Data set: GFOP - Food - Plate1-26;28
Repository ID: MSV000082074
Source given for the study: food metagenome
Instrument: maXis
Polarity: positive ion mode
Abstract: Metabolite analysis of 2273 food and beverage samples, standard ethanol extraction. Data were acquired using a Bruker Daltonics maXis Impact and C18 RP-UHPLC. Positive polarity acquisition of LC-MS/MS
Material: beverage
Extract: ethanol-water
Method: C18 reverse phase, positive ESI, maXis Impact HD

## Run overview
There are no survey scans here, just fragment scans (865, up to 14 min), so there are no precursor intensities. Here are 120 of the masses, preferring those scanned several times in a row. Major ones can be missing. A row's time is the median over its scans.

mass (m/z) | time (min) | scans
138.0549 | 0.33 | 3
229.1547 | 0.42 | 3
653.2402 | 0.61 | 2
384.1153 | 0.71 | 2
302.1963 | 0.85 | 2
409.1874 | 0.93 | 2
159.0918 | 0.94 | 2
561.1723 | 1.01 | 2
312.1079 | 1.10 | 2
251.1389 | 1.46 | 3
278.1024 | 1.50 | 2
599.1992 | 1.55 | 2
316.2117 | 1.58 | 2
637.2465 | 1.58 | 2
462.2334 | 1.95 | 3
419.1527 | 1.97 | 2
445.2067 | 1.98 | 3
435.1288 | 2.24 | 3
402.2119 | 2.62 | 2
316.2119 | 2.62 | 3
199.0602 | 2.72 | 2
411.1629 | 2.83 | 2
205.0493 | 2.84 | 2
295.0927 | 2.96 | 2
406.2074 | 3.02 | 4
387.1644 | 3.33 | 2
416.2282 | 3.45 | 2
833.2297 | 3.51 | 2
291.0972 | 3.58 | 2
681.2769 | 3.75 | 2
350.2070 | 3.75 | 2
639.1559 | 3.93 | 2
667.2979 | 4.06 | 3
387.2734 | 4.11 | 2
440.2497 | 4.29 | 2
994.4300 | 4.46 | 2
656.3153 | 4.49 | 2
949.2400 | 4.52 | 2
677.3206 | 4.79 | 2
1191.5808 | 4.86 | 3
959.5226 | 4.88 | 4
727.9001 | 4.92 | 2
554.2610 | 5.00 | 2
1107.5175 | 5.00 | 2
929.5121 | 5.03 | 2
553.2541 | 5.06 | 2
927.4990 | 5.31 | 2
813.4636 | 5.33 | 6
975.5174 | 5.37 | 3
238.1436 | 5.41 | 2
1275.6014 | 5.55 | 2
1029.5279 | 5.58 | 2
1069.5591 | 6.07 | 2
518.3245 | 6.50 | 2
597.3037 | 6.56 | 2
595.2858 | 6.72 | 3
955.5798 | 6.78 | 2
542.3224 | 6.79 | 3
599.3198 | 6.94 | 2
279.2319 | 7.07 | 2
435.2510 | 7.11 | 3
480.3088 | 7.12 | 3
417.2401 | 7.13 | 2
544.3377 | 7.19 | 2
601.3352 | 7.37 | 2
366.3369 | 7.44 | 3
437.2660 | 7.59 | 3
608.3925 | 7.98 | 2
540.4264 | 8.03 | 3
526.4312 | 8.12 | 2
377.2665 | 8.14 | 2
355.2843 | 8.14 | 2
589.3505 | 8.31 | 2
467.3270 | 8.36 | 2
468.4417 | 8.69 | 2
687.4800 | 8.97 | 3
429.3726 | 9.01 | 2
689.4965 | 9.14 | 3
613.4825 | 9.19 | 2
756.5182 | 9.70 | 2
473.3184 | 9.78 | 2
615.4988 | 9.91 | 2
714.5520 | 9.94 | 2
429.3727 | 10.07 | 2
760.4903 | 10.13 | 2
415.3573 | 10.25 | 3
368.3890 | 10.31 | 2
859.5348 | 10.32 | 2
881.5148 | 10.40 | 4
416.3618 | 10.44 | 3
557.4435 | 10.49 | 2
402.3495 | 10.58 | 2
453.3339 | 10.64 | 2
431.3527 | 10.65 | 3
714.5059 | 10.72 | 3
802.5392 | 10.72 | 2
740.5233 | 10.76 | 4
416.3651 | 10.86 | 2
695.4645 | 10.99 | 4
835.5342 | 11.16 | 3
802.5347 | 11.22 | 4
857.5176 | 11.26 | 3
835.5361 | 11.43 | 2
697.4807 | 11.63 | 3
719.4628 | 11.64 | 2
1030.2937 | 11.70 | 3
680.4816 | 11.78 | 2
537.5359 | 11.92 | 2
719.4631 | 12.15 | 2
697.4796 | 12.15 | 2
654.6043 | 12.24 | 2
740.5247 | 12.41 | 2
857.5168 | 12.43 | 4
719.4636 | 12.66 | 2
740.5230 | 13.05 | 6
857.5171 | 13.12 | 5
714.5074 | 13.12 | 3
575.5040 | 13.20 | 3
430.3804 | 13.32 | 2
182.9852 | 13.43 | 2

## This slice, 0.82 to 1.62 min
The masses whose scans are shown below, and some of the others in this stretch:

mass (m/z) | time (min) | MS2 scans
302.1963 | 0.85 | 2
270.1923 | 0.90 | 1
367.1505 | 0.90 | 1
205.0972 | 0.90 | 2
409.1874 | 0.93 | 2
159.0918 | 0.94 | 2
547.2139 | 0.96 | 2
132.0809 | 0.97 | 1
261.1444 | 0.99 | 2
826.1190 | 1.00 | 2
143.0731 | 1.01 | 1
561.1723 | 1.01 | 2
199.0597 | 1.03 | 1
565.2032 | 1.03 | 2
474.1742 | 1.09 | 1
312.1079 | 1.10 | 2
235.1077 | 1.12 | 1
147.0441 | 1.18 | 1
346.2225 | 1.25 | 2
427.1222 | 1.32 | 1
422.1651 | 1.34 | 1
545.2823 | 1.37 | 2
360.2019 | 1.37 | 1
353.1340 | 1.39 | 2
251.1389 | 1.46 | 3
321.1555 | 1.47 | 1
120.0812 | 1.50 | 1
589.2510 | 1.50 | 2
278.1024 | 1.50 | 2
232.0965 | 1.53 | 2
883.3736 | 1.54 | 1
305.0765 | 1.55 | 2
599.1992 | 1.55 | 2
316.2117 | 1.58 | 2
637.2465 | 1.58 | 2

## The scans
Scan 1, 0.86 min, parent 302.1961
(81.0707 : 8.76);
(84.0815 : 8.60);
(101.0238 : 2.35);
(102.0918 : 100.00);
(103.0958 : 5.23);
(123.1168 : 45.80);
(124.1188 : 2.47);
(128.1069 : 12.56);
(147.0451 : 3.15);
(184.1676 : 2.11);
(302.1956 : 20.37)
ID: [M+H]+ of C15H27NO5; best candidate, uncertain: CC1(C)CC(OC(=O)CCC(=O)O)CC(C)(C)N1CCO. Confidence 0.66.
Chance of each structure for C15H27NO5 [M+H]+:
- CC1(C)CC(OC(=O)CCC(=O)O)CC(C)(C)N1CCO (66%)
- CC1(C)CC(O)CC(C)(C)N1CCOC(=O)CCC(=O)O (5%)
- CCON1C(C)(C)CC(OC(=O)CCC(=O)O)CC1(C)C (4%)
- CC(O)N1C(C)(C)CC(OC(=O)CCC(=O)O)CC1(C)C (3%)
- something else (22%)
Peak formulas, by exact mass:
- 302.1956 C15H28NO5+ (precursor)
- 128.1069 C7H14NO+
- 123.1168 C9H15+
- 102.0918 C5H12NO+
- 84.0815 C5H10N+
- 81.0707 C6H9+

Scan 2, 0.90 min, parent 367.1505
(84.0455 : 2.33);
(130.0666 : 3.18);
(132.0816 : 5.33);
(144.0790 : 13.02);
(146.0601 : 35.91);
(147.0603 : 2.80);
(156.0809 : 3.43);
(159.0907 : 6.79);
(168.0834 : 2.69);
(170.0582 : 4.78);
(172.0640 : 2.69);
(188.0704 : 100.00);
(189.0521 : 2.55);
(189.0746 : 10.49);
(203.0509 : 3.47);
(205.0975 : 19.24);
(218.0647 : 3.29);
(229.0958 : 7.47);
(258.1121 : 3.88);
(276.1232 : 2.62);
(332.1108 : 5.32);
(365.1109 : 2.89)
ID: [M+H]+ of C17H22N2O7; best candidate, uncertain: 1-beta-D-Glucopyranosyl-L-tryptophan, NC(Cc1cn(C2OC(CO)C(O)C(O)C2O)c2ccccc12)C(=O)O. Confidence 0.68.
Chance of each structure for C17H22N2O7 [M+H]+:
- 1-beta-D-Glucopyranosyl-L-tryptophan, NC(Cc1cn(C2OC(CO)C(O)C(O)C2O)c2ccccc12)C(=O)O (68%)
- Tryptophan 2-C-mannoside, NC(Cc1c(C2OC(CO)C(O)C(O)C2O)[nH]c2ccccc12)C(=O)O (9%)
- something else (23%)
Peak formulas, by exact mass:
- 205.0975 C11H13N2O2+
- 188.0704 C11H10NO2+
- 146.0601 C9H8NO+
- 132.0816 C9H10N+

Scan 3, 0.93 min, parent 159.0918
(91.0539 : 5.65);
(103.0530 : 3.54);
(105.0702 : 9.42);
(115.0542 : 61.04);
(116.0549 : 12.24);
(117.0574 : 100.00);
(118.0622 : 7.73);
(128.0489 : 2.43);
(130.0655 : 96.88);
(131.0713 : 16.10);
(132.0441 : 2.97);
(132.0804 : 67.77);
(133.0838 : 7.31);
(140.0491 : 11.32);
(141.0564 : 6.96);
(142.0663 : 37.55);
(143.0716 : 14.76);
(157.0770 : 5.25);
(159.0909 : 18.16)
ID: The ion is C10H11N2+. Confidence 1.00.
Peak formulas, by exact mass:
- 159.0909 C10H11N2+ (precursor)
- 132.0804 C9H10N+
- 130.0655 C9H8N+
- 117.0574 C8H7N+•
- 115.0542 C9H7+
- 105.0702 C8H9+
- 91.0539 C7H7+

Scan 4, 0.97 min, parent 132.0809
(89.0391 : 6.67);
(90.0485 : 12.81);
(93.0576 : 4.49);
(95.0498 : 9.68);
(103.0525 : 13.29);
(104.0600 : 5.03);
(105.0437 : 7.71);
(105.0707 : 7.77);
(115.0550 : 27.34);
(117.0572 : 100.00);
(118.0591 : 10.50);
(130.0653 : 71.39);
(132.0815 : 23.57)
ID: The ion is C9H10N+. Possibly formed in the source. Confidence 1.00.
Peak formulas, by exact mass:
- 132.0815 C9H10N+ (precursor)
- 117.0572 C8H7N+•
- 115.0550 C9H7+
- 105.0707 C8H9+
- 89.0391 C7H5+

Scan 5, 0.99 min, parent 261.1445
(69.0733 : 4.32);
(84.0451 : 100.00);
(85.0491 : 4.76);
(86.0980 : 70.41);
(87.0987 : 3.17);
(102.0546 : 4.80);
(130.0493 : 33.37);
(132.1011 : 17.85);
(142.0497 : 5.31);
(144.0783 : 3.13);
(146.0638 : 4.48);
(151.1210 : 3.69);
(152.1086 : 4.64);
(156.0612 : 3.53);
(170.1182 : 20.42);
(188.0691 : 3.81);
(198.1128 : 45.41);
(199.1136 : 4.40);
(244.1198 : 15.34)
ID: C11H21N2O5+; most likely C11H20N2O5 as [M+H]+. No structure assigned. Confidence 0.93. Class: Carboxylic acids and derivatives. A better scan would help confirm this.
Chance of each structure for C11H20N2O5 [M+H]+:
- gamma-Glutamylleucine, CC(C)CC(NC(=O)CCC(N)C(=O)O)C(=O)O (9%)
- gamma-Glu-Ile, CCC(C)C(NC(=O)CCC(N)C(=O)O)C(=O)O (6%)
- something else (85%)
Peak formulas, by exact mass:
- 198.1128 C10H16NO3+
- 170.1182 C9H16NO2+
- 142.0497 C6H8NO3+
- 132.1011 C6H14NO2+
- 130.0493 C5H8NO3+
- 102.0546 C4H8NO2+
- 84.0451 C4H6NO+

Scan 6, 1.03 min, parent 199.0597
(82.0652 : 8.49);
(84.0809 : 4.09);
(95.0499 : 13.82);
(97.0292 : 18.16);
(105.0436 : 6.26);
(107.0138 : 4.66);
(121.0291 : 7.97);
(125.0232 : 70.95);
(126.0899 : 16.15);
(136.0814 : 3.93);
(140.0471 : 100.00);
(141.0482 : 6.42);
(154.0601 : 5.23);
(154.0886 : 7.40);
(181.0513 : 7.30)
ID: [M+H]+ of C9H10O5; probably Syringic acid, COc1cc(C(=O)O)cc(OC)c1O or a near isomer. Confidence 0.72. Class: Benzene and substituted derivatives.
Chance of each structure for C9H10O5 [M+H]+:
- Syringic acid, COc1cc(C(=O)O)cc(OC)c1O (36%)
- something else (64%)
Peak formulas, by exact mass:
- 140.0471 C7H8O3+•
- 125.0232 C6H5O3+
- 121.0291 C7H5O2+
- 97.0292 C5H5O2+
- 95.0499 C6H7O+

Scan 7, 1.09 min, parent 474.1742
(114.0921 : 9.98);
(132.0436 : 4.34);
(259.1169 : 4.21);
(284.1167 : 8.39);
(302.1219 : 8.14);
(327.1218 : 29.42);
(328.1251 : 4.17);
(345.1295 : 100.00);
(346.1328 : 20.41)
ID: [M+H]+ of C20H23N7O7, probably Folinic acid, Nc1nc(=O)c2c([nH]1)NCC(CNc1ccc(C(=O)NC(CCC(=O)O)C(=O)O)cc1)N2C=O. Confidence 0.74. Class: Carboxylic acids and derivatives.
Chance of each structure for C20H23N7O7 [M+H]+:
- Folinic acid, Nc1nc(=O)c2c([nH]1)NCC(CNc1ccc(C(=O)NC(CCC(=O)O)C(=O)O)cc1)N2C=O (74%)
- CN1C(=O)c2nc(N)nc(=O)n2CC1CNc1ccc(C(=O)NC(CCC(=O)O)C(=O)O)cc1 (5%)
- 10-Formyltetrahydrofolate, Nc1nc2c(c(=O)[nH]1)NC(CN(C=O)c1ccc(C(=O)NC(CCC(=O)O)C(=O)O)cc1)CN2 (3%)
- something else (18%)
Peak formulas, by exact mass:
- 345.1295 C15H17N6O4+
- 259.1169 C12H19O6+
- 132.0436 C8H6NO+
- 114.0921 C6H12NO+

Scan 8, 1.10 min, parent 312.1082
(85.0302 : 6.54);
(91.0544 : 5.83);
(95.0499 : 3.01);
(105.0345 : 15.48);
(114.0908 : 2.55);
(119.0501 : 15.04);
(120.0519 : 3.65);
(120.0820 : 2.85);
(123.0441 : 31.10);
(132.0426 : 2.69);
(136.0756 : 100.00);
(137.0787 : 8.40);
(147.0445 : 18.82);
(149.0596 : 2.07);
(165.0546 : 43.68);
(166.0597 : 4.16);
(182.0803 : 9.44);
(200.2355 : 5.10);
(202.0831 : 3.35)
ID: C14H18NO7+; most likely C14H17NO7 as [M+H]+. No structure assigned. Confidence 0.96. Class: Carboxylic acids and derivatives.
Chance of each structure for C14H17NO7 [M+H]+:
- O=C(CCC(O)C(=O)O)NC(Cc1ccc(O)cc1)C(=O)O (in silico) (15%)
- something else (85%)
Peak formulas, by exact mass:
- 182.0803 C9H12NO3+
- 165.0546 C9H9O3+
- 147.0445 C9H7O2+
- 136.0756 C8H10NO+
- 123.0441 C7H7O2+
- 119.0501 C8H7O+
- 105.0345 C7H5O+
- 91.0544 C7H7+

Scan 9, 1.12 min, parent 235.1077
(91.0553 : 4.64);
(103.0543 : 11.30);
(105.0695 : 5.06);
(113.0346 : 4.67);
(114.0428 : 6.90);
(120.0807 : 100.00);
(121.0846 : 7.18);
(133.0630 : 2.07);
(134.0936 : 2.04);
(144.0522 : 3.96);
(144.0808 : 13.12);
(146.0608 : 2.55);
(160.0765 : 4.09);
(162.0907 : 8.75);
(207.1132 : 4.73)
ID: C12H15N2O3+; most likely C12H14N2O3 as [M+H]+. No structure assigned. Confidence 0.98. Class: Carboxylic acids and derivatives.
Chance of each structure for C12H14N2O3 [M+H]+:
- CYCLO(-PHE-SER), O=C1NC(Cc2ccccc2)C(=O)NC1CO (43%)
- 6-benzyl-3-hydroxy-3-methylpiperazine-2,5-dione, CC1(O)NC(=O)C(Cc2ccccc2)NC1=O (6%)
- NC(CO)C1=NC(Cc2ccccc2)C(=O)O1 (in silico) (3%)
- something else (48%)
Peak formulas, by exact mass:
- 207.1132 C11H15N2O2+
- 162.0907 C10H12NO+
- 160.0765 C10H10NO+
- 144.0808 C10H10N+
- 120.0807 C8H10N+
- 113.0346 C4H5N2O2+
- 105.0695 C8H9+
- 103.0543 C8H7+

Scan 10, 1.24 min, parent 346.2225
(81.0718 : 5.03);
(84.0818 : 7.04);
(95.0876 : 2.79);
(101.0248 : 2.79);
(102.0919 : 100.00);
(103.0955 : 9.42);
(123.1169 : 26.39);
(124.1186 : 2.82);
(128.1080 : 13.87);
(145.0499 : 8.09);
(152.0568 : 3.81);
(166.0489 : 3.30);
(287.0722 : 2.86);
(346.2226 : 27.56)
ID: Ion formula probably C17H32NO6+. The call may need more than this one scan. Confidence 0.80.
Chance of each structure for C17H31NO6 [M+H]+:
- CC1(C)CC(O)CC(C)(C)N1CCOC(=O)CCC(=O)OCCO (in silico) (12%)
- COC(=O)CC(OCCN1C(C)(C)CC(O)CC1(C)C)C(=O)OC (4%)
- something else (84%)
Peak formulas, by exact mass:
- 346.2226 C17H32NO6+ (precursor)
- 145.0499 C6H9O4+
- 128.1080 C7H14NO+
- 123.1169 C9H15+
- 102.0919 C5H12NO+

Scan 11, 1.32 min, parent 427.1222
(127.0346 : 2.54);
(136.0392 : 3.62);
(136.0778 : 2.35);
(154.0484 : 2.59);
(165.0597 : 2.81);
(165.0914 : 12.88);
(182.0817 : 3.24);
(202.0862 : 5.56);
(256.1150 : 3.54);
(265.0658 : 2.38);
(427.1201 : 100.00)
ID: The ion is C17H24NaO11+. This ion alone may not settle the call.

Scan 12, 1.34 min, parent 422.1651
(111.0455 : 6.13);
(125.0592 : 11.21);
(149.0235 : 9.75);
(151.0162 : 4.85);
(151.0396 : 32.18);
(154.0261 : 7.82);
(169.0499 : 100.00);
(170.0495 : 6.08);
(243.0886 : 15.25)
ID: C17H28NO11+; most likely C17H24O11 as [M+NH4]+. No structure assigned. Confidence 0.96.
Chance of each structure for C17H24O11 [M+NH4]+:
- COc1cc(C(=O)OCC(O)CO)ccc1OC1OC(CO)C(O)C(O)C1O (in silico) (15%)
- COc1cc(C(=O)O)ccc1OC(CO)COC1OC(CO)C(O)C(O)C1O (in silico) (5%)
- something else (80%)
Peak formulas, by exact mass:
- 243.0886 C14H13NO3+•
- 169.0499 C8H9O4+
- 151.0396 C8H7O3+
- 149.0235 C8H5O3+
- 125.0592 C7H9O2+

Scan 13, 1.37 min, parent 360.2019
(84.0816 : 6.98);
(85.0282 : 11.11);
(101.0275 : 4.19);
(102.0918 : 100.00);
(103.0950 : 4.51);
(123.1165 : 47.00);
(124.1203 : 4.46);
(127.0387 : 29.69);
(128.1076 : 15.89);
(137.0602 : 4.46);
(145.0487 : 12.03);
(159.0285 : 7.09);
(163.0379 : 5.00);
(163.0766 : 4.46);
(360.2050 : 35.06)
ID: C17H30NO7+; most likely C17H29NO7 as [M+H]+. No structure assigned. A better scan would help confirm this. Confidence 0.86.
Chance of each structure for C17H29NO7 [M+H]+:
- CC1(C)CC(OC(=O)CC(CC(=O)O)C(=O)O)CC(C)(C)N1CCO (in silico) (11%)
- something else (89%)
Peak formulas, by exact mass:
- 360.2050 C17H30NO7+ (precursor)
- 159.0285 C6H7O5+
- 145.0487 C6H9O4+
- 137.0602 C8H9O2+
- 128.1076 C7H14NO+
- 127.0387 C6H7O3+
- 123.1165 C9H15+
- 102.0918 C5H12NO+
- 85.0282 C4H5O2+
- 84.0816 C5H10N+

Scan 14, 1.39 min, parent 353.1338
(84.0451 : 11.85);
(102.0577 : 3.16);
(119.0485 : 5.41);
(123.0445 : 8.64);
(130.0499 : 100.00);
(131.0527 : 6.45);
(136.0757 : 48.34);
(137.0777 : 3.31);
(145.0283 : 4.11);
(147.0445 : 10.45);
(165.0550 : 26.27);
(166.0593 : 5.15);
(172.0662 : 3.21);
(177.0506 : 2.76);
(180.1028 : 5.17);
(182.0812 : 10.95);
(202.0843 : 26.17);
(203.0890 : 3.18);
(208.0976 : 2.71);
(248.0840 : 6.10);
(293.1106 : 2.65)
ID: C16H21N2O7+; most likely C16H20N2O7 as [M+H]+. No structure assigned. Confidence 0.97. Class: Carboxylic acids and derivatives.
Chance of each structure for C16H20N2O7 [M+H]+:
- CC(=O)NC(CCC(=O)NC(Cc1ccc(O)cc1)C(=O)O)C(=O)O (in silico) (21%)
- something else (79%)
Peak formulas, by exact mass:
- 182.0812 C9H12NO3+
- 180.1028 C10H14NO2+
- 165.0550 C9H9O3+
- 147.0445 C9H7O2+
- 145.0283 C9H5O2+
- 136.0757 C8H10NO+
- 130.0499 C5H8NO3+
- 123.0445 C7H7O2+
- 119.0485 C8H7O+
- 84.0451 C4H6NO+

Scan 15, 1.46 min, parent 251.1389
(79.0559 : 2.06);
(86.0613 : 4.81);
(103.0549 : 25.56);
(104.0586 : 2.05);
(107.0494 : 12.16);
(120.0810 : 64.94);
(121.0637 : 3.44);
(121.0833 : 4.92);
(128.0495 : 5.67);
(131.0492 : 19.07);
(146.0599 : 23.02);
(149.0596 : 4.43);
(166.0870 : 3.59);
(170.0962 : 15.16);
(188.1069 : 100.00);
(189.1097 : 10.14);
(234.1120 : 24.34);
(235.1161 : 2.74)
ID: C13H19N2O3+; most likely C13H18N2O3 as [M+H]+. No structure assigned. Confidence 0.93. Class: Carboxylic acids and derivatives.
Chance of each structure:
- 2-(4-aminobutanoylamino)-3-phenylpropanoic acid, NCCCC(=O)NC(Cc1ccccc1)C(=O)O as [M+H]+ (in silico) (22%)
- 2-(but-3-enoylamino)-3-phenylpropanoic acid, C=CCC(=O)NC(Cc1ccccc1)C(=O)O as [M+NH4]+ (5%)
- something else (73%)
Peak formulas, by exact mass:
- 234.1120 C13H16NO3+
- 188.1069 C12H14NO+
- 170.0962 C12H12N+
- 149.0596 C9H9O2+
- 146.0599 C9H8NO+
- 131.0492 C9H7O+
- 128.0495 C9H6N+
- 120.0810 C8H10N+
- 107.0494 C7H7O+
- 103.0549 C8H7+

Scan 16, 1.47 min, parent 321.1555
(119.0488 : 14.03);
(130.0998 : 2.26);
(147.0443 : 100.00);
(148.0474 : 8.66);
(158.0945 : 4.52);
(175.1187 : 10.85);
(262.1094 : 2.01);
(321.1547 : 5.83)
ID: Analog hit: Coumaroyl agmatine | NC(N)=NCCCCNC(=O)C=Cc1ccc(O)cc1 | [M+H]+ | delta +43.9898 | +CO2. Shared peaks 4, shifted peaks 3. That gives C15H20N4O4 ([M+H]+). Suggests a carboxyl group added.
Peak formulas, by exact mass:
- 321.1547 C15H21N4O4+ (precursor)
- 175.1187 C6H15N4O2+
- 147.0443 C9H7O2+
- 119.0488 C8H7O+

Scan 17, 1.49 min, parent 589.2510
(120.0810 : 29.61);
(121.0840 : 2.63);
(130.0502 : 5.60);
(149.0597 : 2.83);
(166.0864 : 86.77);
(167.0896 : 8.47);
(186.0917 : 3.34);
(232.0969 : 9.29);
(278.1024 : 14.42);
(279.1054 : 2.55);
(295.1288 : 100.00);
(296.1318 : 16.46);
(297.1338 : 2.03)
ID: The ion is C28H37N4O10+. Confidence 1.00. Class: Carboxylic acids and derivatives.
Peak formulas, by exact mass:
- 295.1288 C14H19N2O5+
- 278.1024 C14H16NO5+
- 232.0969 C13H14NO3+
- 166.0864 C9H12NO2+
- 130.0502 C5H8NO3+
- 120.0810 C8H10N+

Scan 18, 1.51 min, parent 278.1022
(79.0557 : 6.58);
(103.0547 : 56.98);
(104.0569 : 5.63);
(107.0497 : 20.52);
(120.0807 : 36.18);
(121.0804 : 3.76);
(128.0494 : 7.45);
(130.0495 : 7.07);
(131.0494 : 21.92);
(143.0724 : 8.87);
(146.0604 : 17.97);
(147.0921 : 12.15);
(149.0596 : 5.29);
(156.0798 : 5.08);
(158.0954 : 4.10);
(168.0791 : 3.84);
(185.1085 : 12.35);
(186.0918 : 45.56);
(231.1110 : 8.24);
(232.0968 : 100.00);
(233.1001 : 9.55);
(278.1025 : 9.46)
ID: The ion is C14H16NO5+. Confidence 1.00. Class: Carboxylic acids and derivatives.
Peak formulas, by exact mass:
- 278.1025 C14H16NO5+ (precursor)
- 232.0968 C13H14NO3+
- 186.0918 C12H12NO+
- 149.0596 C9H9O2+
- 146.0604 C9H8NO+
- 131.0494 C9H7O+
- 130.0495 C5H8NO3+
- 128.0494 C9H6N+
- 120.0807 C8H10N+
- 107.0497 C7H7O+
- 103.0547 C8H7+

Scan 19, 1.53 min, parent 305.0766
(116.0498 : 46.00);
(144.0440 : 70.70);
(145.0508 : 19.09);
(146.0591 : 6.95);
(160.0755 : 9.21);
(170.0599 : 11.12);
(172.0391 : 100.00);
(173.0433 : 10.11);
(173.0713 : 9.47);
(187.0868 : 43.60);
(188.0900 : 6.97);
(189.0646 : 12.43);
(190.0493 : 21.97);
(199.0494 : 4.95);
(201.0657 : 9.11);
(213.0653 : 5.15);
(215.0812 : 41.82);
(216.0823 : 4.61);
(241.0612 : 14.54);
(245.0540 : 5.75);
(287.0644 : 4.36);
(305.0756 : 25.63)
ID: Tentatively 2-(2-oxo-1,2-dihydroquinoline-4-carboxamido)succinic acid, O=C(O)CC(NC(=O)c1cc(O)nc2ccccc12)C(=O)O or a related isomer (C14H12N2O6, [M+H]+). Confidence 0.50. Class: Carboxylic acids and derivatives.
Chance of each structure for C14H12N2O6 [M+H]+:
- 2-(2-oxo-1,2-dihydroquinoline-4-carboxamido)succinic acid, O=C(O)CC(NC(=O)c1cc(O)nc2ccccc12)C(=O)O (30%)
- something else (70%)
Peak formulas, by exact mass:
- 305.0756 C14H13N2O6+ (precursor)
- 241.0612 C13H9N2O3+
- 215.0812 C12H11N2O2+
- 213.0653 C12H9N2O2+
- 201.0657 C11H9N2O2+
- 199.0494 C11H7N2O2+
- 190.0493 C10H8NO3+
- 187.0868 C11H11N2O+
- 173.0713 C10H9N2O+
- 172.0391 C10H6NO2+
- 170.0599 C11H8NO+
- 160.0755 C10H10NO+
- 146.0591 C9H8NO+
- 144.0440 C9H6NO+
- 116.0498 C8H6N+

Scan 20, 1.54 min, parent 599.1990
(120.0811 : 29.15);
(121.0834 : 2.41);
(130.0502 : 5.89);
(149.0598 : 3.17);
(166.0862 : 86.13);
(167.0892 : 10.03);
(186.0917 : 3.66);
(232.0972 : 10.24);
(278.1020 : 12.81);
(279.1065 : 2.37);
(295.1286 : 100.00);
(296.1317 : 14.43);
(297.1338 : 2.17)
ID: Low-mass fragments fit 130.0502 C5H8NO3+, 120.0811 C8H10N+. Commonly read as 120.0811 (phenylalanine immonium), though other structures fit. No formula scored well. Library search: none.

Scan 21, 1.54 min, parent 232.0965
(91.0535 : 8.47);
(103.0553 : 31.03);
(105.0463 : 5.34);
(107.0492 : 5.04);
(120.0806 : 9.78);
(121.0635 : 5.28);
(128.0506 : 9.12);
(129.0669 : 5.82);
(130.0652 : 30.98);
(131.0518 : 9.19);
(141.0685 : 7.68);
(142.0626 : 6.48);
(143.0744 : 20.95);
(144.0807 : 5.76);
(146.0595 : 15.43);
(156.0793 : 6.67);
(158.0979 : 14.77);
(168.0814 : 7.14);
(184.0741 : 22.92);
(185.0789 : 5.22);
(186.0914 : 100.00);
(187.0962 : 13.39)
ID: Ion formula probably C13H14NO3+. This ion alone may not settle the call. Confidence 0.60.
Peak formulas, by exact mass:
- 186.0914 C12H12NO+
- 168.0814 C12H10N+
- 146.0595 C9H8NO+
- 130.0652 C9H8N+
- 120.0806 C8H10N+
- 107.0492 C7H7O+
- 91.0535 C7H7+

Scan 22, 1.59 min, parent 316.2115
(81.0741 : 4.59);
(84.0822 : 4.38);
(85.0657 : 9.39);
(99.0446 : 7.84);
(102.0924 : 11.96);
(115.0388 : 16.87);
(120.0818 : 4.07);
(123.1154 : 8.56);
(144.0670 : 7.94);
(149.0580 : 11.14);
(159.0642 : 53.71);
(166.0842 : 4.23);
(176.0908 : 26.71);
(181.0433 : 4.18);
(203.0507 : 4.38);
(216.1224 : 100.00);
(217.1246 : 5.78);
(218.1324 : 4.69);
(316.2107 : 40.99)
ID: C16H30NO5+; most likely C16H29NO5 as [M+H]+. No structure assigned. A better scan would help confirm this. Confidence 0.81.
Chance of each structure for C16H29NO5 [M+H]+:
- COC(=O)CCC(=O)OCCN1C(C)(C)CC(O)CC1(C)C (9%)
- CC1(C)CC(OC(=O)CCCC(=O)O)CC(C)(C)N1CCO (in silico) (3%)
- something else (88%)
Peak formulas, by exact mass:
- 316.2107 C16H30NO5+ (precursor)
- 216.1224 C10H18NO4+
- 120.0818 C8H10N+
- 115.0388 C5H7O3+
- 102.0924 C5H12NO+
- 99.0446 C5H7O2+
- 85.0657 C5H9O+

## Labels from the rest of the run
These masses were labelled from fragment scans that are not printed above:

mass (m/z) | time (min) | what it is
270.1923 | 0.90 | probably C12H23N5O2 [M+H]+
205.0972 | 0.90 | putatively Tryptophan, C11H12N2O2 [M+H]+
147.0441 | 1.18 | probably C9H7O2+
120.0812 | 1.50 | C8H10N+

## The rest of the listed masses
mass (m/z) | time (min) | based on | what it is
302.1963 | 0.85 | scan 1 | tentatively CC1(C)CC(OC(=O)CCC(=O)O)CC(C)(C)N1CCO, C15H27NO5 [M+H]+, usually a lab contaminant
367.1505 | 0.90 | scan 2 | tentatively 1-beta-D-Glucopyranosyl-L-tryptophan, C17H22N2O7 [M+H]+
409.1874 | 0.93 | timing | probably [2M+H]+ of the molecule that gives 205.0972 (putatively Tryptophan)
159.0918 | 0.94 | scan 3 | C10H11N2+
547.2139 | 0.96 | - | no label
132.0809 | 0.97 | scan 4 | C9H10N+
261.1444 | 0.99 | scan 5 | probably C11H20N2O5 [M+H]+
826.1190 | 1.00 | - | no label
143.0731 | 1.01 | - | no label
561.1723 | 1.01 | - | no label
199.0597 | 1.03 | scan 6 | likely Syringic acid or an isomer, C9H10O5 [M+H]+
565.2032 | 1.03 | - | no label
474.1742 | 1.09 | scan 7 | likely Folinic acid, C20H23N7O7 [M+H]+
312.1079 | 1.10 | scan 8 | probably C14H17NO7 [M+H]+
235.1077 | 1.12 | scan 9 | probably C12H14N2O3 [M+H]+
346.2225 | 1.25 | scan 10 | tentatively C17H32NO6+
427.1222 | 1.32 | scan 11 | probably C17H24NaO11+
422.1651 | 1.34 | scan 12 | probably C17H24O11 [M+NH4]+
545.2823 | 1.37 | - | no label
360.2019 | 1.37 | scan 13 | probably C17H29NO7 [M+H]+
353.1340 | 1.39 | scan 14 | probably C16H20N2O7 [M+H]+
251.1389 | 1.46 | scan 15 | probably C13H18N2O3 [M+H]+
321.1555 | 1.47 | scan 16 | probably C15H20N4O4 [M+H]+
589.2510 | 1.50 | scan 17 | C28H37N4O10+
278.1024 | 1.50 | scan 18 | C14H16NO5+
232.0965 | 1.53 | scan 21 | tentatively C13H14NO3+
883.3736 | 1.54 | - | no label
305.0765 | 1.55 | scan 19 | tentatively 2-(2-oxo-1,2-dihydroquinoline-4-carboxamido)succinic acid or an isomer, C14H12N2O6 [M+H]+
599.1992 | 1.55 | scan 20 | no label
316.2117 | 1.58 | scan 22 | probably C16H29NO5 [M+H]+
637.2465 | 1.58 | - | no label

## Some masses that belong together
- At 0.90 min, 2 masses probably come from one molecule, putatively Tryptophan (C11H12N2O2): 205.0972 [M+H]+ and 409.1874 [2M+H]+.